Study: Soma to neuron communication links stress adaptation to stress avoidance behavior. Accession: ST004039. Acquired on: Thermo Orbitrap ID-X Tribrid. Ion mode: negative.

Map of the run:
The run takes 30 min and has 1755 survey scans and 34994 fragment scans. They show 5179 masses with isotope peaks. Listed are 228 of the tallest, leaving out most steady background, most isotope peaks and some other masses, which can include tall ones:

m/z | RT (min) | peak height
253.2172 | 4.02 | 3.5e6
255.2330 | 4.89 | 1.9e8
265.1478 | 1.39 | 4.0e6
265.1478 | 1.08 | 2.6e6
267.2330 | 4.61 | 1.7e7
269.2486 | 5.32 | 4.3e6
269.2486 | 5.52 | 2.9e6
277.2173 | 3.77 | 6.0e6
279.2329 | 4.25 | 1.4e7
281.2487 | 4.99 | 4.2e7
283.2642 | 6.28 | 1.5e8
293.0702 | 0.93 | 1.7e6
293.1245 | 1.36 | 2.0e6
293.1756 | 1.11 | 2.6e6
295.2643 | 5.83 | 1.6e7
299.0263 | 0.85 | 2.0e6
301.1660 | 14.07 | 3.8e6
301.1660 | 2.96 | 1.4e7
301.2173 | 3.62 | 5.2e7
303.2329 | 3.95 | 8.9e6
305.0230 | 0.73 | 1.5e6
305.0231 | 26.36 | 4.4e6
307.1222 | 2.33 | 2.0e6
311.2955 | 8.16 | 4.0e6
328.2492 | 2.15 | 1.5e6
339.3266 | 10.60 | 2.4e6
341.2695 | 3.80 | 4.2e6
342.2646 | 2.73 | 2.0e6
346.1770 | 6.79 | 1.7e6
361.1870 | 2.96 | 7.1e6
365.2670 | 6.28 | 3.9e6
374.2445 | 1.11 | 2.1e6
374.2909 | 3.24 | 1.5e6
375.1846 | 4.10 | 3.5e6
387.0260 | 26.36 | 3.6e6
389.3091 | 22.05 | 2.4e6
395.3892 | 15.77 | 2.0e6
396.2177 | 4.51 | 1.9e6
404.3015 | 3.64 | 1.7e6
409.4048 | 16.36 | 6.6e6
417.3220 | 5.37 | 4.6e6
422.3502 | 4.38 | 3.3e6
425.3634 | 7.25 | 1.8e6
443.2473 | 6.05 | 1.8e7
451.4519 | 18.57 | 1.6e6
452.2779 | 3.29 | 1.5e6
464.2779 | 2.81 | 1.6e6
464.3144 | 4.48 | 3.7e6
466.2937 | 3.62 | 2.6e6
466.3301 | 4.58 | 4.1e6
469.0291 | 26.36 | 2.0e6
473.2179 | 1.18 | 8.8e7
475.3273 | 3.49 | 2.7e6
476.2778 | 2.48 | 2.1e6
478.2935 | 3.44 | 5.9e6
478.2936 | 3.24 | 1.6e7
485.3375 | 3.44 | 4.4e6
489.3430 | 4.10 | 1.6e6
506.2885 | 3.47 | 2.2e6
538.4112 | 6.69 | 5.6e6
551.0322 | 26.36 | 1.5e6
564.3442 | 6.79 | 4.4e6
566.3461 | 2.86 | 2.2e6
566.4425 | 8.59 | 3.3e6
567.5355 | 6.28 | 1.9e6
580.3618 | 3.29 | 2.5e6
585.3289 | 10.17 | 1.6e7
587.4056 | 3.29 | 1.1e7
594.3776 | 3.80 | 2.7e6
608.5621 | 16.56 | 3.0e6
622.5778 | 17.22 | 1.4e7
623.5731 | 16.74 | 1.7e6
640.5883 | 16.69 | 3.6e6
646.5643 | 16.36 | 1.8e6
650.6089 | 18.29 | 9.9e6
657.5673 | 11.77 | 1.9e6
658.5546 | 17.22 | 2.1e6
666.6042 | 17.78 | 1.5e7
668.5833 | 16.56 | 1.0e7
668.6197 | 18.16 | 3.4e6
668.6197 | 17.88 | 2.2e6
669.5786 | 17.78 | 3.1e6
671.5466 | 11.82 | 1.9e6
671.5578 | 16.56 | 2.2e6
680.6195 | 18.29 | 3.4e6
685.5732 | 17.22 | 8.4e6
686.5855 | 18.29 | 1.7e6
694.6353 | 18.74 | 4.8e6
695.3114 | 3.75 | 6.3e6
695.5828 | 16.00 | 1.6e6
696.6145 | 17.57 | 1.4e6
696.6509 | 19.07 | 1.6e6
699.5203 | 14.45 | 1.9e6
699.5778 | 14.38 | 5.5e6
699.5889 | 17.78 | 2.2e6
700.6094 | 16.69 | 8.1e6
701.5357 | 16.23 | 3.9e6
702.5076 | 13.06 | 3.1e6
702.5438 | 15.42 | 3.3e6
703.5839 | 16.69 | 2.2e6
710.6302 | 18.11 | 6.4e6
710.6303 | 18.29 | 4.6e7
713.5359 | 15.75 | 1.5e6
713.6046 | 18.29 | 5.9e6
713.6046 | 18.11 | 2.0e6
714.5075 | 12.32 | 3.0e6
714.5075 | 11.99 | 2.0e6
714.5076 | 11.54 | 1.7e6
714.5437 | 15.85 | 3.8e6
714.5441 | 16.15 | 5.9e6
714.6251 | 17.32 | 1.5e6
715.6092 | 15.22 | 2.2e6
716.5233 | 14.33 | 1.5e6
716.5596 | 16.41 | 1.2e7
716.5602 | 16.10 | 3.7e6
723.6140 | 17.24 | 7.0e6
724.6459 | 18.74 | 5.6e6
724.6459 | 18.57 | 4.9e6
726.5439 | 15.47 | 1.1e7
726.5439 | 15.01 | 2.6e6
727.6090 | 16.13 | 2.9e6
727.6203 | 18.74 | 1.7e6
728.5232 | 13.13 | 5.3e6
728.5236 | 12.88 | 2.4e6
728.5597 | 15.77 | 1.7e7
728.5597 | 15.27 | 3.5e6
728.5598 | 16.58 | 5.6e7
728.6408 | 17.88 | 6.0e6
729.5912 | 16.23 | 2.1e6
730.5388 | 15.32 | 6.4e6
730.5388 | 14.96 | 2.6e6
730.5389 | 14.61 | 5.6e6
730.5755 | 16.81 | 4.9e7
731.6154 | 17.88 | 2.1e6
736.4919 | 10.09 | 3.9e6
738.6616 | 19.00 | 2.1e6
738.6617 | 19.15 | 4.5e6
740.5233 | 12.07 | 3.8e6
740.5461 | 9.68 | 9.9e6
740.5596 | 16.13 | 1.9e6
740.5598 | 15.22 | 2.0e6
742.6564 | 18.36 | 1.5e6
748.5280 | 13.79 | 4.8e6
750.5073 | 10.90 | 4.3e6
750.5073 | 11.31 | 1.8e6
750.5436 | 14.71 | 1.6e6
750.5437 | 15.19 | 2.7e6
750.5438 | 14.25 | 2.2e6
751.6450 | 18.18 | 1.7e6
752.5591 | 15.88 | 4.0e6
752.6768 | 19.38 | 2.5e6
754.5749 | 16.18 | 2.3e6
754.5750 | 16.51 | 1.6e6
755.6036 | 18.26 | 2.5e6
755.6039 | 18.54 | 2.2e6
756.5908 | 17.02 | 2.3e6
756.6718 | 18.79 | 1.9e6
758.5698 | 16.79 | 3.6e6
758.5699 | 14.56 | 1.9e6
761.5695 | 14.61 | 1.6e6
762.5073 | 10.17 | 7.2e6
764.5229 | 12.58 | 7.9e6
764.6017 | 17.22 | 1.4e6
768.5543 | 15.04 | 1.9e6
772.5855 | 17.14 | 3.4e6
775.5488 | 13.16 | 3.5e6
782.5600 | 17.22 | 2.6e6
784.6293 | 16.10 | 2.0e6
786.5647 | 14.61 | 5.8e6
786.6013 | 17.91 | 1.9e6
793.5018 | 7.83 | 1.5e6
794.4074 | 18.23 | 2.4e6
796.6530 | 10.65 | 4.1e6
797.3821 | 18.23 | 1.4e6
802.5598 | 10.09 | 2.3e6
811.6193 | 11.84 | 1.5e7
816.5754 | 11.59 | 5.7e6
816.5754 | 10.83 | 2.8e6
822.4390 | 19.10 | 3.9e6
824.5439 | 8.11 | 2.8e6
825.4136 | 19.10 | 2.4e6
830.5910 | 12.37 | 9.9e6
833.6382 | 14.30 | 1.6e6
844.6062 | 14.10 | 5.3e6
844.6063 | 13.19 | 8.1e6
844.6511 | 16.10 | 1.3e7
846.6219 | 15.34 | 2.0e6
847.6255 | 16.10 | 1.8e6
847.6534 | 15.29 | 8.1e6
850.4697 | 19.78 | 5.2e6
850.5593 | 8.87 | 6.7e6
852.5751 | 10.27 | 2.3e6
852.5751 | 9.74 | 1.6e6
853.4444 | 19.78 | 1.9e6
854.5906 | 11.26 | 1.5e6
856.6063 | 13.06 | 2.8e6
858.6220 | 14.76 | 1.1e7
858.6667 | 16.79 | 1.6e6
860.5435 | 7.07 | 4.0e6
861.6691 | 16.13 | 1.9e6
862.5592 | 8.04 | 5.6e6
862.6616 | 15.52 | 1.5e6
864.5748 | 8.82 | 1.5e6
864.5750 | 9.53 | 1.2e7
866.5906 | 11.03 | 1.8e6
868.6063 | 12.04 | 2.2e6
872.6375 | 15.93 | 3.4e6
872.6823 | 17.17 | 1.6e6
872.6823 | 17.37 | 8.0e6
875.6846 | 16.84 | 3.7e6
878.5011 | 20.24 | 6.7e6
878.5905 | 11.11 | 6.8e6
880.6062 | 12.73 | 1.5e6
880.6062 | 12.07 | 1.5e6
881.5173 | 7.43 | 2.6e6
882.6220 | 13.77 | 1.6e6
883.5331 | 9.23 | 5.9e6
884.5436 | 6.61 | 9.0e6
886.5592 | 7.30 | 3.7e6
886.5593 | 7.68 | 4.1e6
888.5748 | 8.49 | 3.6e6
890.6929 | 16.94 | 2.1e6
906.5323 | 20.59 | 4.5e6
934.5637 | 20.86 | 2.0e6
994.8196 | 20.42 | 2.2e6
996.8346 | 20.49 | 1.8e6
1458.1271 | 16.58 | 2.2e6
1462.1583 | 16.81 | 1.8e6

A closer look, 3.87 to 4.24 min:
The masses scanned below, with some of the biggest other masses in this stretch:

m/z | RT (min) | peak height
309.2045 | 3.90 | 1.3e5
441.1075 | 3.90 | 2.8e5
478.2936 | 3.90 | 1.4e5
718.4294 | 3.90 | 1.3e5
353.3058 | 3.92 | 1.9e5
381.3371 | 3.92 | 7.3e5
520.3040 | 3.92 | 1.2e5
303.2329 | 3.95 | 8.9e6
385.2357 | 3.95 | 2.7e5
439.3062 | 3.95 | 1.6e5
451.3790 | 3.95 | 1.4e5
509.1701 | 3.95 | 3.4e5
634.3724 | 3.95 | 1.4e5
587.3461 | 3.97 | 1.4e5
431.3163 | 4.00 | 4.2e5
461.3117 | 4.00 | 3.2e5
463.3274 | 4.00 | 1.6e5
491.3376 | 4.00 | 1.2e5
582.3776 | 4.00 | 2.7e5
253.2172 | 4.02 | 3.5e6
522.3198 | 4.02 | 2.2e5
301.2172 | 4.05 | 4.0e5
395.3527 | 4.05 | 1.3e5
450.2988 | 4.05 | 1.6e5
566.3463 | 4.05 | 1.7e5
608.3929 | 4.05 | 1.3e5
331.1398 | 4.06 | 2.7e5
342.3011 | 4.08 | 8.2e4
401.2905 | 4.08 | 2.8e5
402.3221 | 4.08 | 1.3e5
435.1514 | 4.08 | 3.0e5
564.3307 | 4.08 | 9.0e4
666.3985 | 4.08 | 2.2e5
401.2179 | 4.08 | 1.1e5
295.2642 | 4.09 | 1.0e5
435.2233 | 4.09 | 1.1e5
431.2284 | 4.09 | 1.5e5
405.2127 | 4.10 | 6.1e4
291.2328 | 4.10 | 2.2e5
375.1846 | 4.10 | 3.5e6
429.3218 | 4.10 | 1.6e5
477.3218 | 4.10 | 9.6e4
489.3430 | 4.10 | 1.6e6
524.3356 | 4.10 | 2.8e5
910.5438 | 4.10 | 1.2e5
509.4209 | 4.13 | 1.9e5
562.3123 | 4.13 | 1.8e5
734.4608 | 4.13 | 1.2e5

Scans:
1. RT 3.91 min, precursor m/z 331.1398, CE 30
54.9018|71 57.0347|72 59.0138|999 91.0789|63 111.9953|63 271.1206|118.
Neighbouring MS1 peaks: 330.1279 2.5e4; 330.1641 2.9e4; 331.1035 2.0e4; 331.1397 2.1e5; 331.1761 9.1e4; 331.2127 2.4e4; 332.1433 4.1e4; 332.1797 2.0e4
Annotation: Ion formula C15H23O8-; adduct and structure open.
Annotated peaks: 59.0138: C2H3O2-; 57.0347: C3H5O-

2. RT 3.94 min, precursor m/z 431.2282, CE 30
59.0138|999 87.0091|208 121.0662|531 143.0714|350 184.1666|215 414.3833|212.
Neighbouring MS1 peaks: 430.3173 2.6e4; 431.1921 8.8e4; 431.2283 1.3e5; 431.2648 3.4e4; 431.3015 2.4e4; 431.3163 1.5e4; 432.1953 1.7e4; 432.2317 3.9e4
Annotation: Tentative composition C21H35O9-. The spectrum may be mixed.
Annotated peaks: 143.0714: C7H11O3-; 121.0662: C8H9O-; 87.0091: C3H3O3-; 59.0138: C2H3O2-

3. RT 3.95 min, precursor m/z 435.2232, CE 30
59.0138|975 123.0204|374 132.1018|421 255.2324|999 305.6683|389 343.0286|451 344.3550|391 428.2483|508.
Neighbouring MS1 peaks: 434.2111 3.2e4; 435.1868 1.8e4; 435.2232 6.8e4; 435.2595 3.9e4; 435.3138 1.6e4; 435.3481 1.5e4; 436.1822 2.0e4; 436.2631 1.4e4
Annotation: Ion formula C20H35O10-; adduct and structure open. A better scan would help confirm this. The spectrum may be mixed.

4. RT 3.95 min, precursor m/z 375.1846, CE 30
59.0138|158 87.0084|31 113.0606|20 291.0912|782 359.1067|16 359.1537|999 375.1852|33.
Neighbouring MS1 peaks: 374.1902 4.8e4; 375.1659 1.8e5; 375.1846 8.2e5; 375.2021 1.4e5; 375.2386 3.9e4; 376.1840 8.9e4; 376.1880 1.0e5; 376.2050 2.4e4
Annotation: Ranked ion formulas (unconfirmed): C18H31O6S-, score 0.43.

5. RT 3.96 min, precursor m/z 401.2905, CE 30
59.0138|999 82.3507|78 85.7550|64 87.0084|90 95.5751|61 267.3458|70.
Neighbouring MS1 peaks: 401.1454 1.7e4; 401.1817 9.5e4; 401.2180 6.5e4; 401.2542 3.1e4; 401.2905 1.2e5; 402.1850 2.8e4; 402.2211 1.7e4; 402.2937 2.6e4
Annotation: Ion formula C22H41O6-; adduct and structure open. The spectrum may be mixed.
Annotated peaks: 87.0084: C3H3O3-; 59.0138: C2H3O2-

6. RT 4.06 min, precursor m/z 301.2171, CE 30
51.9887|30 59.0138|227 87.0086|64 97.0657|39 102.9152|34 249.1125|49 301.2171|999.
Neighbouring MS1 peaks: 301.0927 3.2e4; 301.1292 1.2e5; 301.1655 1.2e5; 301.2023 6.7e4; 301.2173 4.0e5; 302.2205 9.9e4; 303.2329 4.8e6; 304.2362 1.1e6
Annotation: Tentative composition C20H29O2-.
Annotated peaks: 301.2171: precursor; 97.0657: C6H9O-; 59.0138: C2H3O2-

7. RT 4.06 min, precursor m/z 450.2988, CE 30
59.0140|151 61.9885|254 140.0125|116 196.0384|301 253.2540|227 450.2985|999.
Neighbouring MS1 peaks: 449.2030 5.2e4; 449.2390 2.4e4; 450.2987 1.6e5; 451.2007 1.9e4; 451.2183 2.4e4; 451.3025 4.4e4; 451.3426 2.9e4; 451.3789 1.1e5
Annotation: Ion formula C22H45NO6P-; adduct and structure open. Likely class: Glycerophospholipids. A better scan would help confirm this.
Annotated peaks: 450.2985: precursor; 253.2540: C17H33O-; 196.0384: C5H11NO5P-; 140.0125: C2H7NO4P-; 59.0140: C2H3O2-

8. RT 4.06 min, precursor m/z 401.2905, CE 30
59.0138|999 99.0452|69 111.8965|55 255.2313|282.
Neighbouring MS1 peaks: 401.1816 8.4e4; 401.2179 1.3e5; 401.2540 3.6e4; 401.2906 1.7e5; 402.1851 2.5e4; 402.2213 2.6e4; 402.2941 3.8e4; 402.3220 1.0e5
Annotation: Ion formula C22H41O6-; adduct and structure open.
Annotated peaks: 99.0452: C5H7O2-; 59.0138: C2H3O2-

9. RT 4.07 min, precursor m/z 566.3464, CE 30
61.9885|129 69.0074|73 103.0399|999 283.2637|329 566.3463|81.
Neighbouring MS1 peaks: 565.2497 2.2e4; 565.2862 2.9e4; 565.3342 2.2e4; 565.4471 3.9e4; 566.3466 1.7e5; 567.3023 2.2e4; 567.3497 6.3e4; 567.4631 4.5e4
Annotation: Tentative composition C27H53NO9P-.
Annotated peaks: 566.3463: precursor; 283.2637: C18H35O2-; 103.0399: C4H7O3-

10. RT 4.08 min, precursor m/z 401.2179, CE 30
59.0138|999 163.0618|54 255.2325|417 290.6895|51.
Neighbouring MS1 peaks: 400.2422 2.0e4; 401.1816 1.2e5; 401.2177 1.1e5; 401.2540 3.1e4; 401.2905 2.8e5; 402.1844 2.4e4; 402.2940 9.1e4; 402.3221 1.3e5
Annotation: Ion formula C20H33O8-; adduct and structure open.
Annotated peaks: 255.2325: C16H31O2-; 163.0618: C6H11O5-; 59.0138: C2H3O2-

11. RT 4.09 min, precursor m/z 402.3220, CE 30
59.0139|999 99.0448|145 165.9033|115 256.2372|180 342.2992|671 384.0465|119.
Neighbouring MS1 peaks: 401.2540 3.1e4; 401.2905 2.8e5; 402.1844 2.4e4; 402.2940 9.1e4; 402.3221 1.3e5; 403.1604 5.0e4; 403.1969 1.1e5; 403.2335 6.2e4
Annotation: Ion formula C22H44NO5-; adduct and structure open. A better scan would help confirm this. The spectrum may be mixed.
Annotated peaks: 99.0448: C5H7O2-; 59.0139: C2H3O2-

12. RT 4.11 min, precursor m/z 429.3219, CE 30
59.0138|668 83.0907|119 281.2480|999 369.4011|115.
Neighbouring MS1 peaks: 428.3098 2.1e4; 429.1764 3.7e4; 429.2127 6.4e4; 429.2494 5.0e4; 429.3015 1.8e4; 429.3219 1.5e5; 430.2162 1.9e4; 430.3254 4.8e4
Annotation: Ion formula C24H45O6-; adduct and structure open.
Annotated peaks: 281.2480: C18H33O2-; 59.0138: C2H3O2-

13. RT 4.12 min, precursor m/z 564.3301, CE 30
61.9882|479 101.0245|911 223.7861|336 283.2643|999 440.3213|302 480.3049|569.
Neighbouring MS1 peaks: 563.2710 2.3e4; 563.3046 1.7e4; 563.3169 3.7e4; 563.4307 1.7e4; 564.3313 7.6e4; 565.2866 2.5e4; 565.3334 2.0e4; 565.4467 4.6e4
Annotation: Ion formula C27H51NO9P-; adduct and structure open. Likely class: Glycerophospholipids.
Annotated peaks: 283.2643: C18H35O2-; 101.0245: C4H5O3-

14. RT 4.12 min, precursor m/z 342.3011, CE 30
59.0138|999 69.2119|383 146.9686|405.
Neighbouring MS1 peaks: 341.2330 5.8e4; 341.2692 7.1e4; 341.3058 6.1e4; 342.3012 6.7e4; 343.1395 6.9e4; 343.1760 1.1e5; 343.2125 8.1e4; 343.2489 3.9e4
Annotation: Ion formula C20H40NO3-; adduct and structure open. A better scan would help confirm this.
Annotated peaks: 59.0138: C2H3O2-

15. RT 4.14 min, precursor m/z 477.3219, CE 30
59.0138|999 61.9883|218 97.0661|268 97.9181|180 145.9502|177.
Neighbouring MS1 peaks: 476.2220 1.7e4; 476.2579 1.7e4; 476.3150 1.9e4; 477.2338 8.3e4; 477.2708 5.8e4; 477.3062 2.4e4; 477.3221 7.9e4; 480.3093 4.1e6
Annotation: Tentative composition C28H45O6-. The spectrum may be mixed.
Annotated peaks: 97.0661: C6H9O-; 59.0138: C2H3O2-

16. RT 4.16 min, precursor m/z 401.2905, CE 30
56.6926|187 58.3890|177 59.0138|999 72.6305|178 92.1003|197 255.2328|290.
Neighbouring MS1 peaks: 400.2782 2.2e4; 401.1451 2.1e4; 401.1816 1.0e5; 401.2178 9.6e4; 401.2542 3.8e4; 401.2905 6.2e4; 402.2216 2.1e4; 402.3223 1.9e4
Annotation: Ion formula C22H41O6-; adduct and structure open. The spectrum may be mixed.
Annotated peaks: 255.2328: C16H31O2-; 59.0138: C2H3O2-

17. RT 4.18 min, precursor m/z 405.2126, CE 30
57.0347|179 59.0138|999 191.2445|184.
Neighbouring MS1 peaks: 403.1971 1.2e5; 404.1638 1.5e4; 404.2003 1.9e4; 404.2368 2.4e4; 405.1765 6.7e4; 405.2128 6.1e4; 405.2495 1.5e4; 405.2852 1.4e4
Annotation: Tentative composition C19H33O9-. The spectrum may be mixed.
Annotated peaks: 59.0138: C2H3O2-; 57.0347: C3H5O-

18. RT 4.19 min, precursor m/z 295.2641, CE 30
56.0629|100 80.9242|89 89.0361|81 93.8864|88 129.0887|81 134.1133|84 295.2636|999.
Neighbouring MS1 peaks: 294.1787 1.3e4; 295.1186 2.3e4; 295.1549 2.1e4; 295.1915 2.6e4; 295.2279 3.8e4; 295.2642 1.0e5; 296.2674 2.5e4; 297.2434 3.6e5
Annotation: Tentative composition C19H35O2-. The spectrum may be mixed.

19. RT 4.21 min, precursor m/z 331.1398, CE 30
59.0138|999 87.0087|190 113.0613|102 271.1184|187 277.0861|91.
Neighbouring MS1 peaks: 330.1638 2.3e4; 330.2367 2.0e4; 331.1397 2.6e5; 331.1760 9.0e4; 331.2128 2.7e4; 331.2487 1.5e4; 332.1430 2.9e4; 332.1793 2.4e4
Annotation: Ion formula C15H23O8-; adduct and structure open.
Annotated peaks: 271.1184: C13H19O6- loss of C2H4O2; 113.0613: C6H9O2-; 87.0087: C3H3O3-; 59.0138: C2H3O2-

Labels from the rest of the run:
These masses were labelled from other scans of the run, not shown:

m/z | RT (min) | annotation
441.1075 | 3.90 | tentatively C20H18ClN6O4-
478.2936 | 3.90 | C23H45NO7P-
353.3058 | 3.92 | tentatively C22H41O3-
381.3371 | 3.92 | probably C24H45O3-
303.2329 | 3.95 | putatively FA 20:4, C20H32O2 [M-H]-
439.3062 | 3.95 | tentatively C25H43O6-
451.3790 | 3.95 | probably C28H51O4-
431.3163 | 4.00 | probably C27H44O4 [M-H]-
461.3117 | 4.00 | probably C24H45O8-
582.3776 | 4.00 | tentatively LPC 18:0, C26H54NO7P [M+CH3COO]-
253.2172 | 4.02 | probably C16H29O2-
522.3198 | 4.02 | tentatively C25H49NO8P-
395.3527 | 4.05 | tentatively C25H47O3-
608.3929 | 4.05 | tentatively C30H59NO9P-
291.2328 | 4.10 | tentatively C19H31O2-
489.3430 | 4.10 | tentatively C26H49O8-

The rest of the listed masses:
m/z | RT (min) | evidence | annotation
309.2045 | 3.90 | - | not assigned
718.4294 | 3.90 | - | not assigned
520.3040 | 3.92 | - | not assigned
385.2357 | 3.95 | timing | probably [M-H+CH3COONa]- of the molecule that gives 303.2329 (putatively FA 20:4)
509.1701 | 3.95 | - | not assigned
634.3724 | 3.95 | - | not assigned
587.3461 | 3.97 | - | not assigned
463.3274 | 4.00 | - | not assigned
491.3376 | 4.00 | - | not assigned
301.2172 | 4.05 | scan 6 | tentatively C20H29O2-
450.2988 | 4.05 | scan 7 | probably C22H45NO6P-
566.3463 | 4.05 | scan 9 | tentatively C27H53NO9P-
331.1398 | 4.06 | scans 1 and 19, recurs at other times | C15H23O8- (perhaps background, or a peak's tail)
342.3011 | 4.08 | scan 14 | probably C20H40NO3-
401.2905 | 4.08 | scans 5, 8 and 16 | C22H41O6- (the spectrum may be mixed)
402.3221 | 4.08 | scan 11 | probably C22H44NO5- (the spectrum may be mixed)
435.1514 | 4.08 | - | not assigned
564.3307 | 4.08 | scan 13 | C27H51NO9P-
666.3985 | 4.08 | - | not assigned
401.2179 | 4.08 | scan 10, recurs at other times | C20H33O8- (perhaps background, or a peak's tail)
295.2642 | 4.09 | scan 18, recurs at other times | tentatively C19H35O2- (the spectrum may be mixed) (perhaps background, or a peak's tail)
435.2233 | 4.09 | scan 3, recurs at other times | probably C20H35O10- (the spectrum may be mixed) (perhaps background, or a peak's tail)
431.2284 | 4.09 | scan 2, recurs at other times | tentatively C21H35O9- (the spectrum may be mixed) (perhaps background, or a peak's tail)
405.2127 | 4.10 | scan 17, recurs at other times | tentatively C19H33O9- (the spectrum may be mixed) (perhaps background, or a peak's tail)
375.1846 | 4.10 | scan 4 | not assigned
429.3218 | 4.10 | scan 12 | C24H45O6-
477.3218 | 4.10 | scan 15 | tentatively C28H45O6- (the spectrum may be mixed)
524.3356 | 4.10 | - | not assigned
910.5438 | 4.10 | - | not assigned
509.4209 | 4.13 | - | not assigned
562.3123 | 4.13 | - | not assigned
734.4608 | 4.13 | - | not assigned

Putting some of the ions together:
- At 3.95 min, 2 masses probably come from one molecule, putatively FA 20:4 (C20H32O2): 303.2329 [M-H]- and 385.2357 [M-H+CH3COONa]-.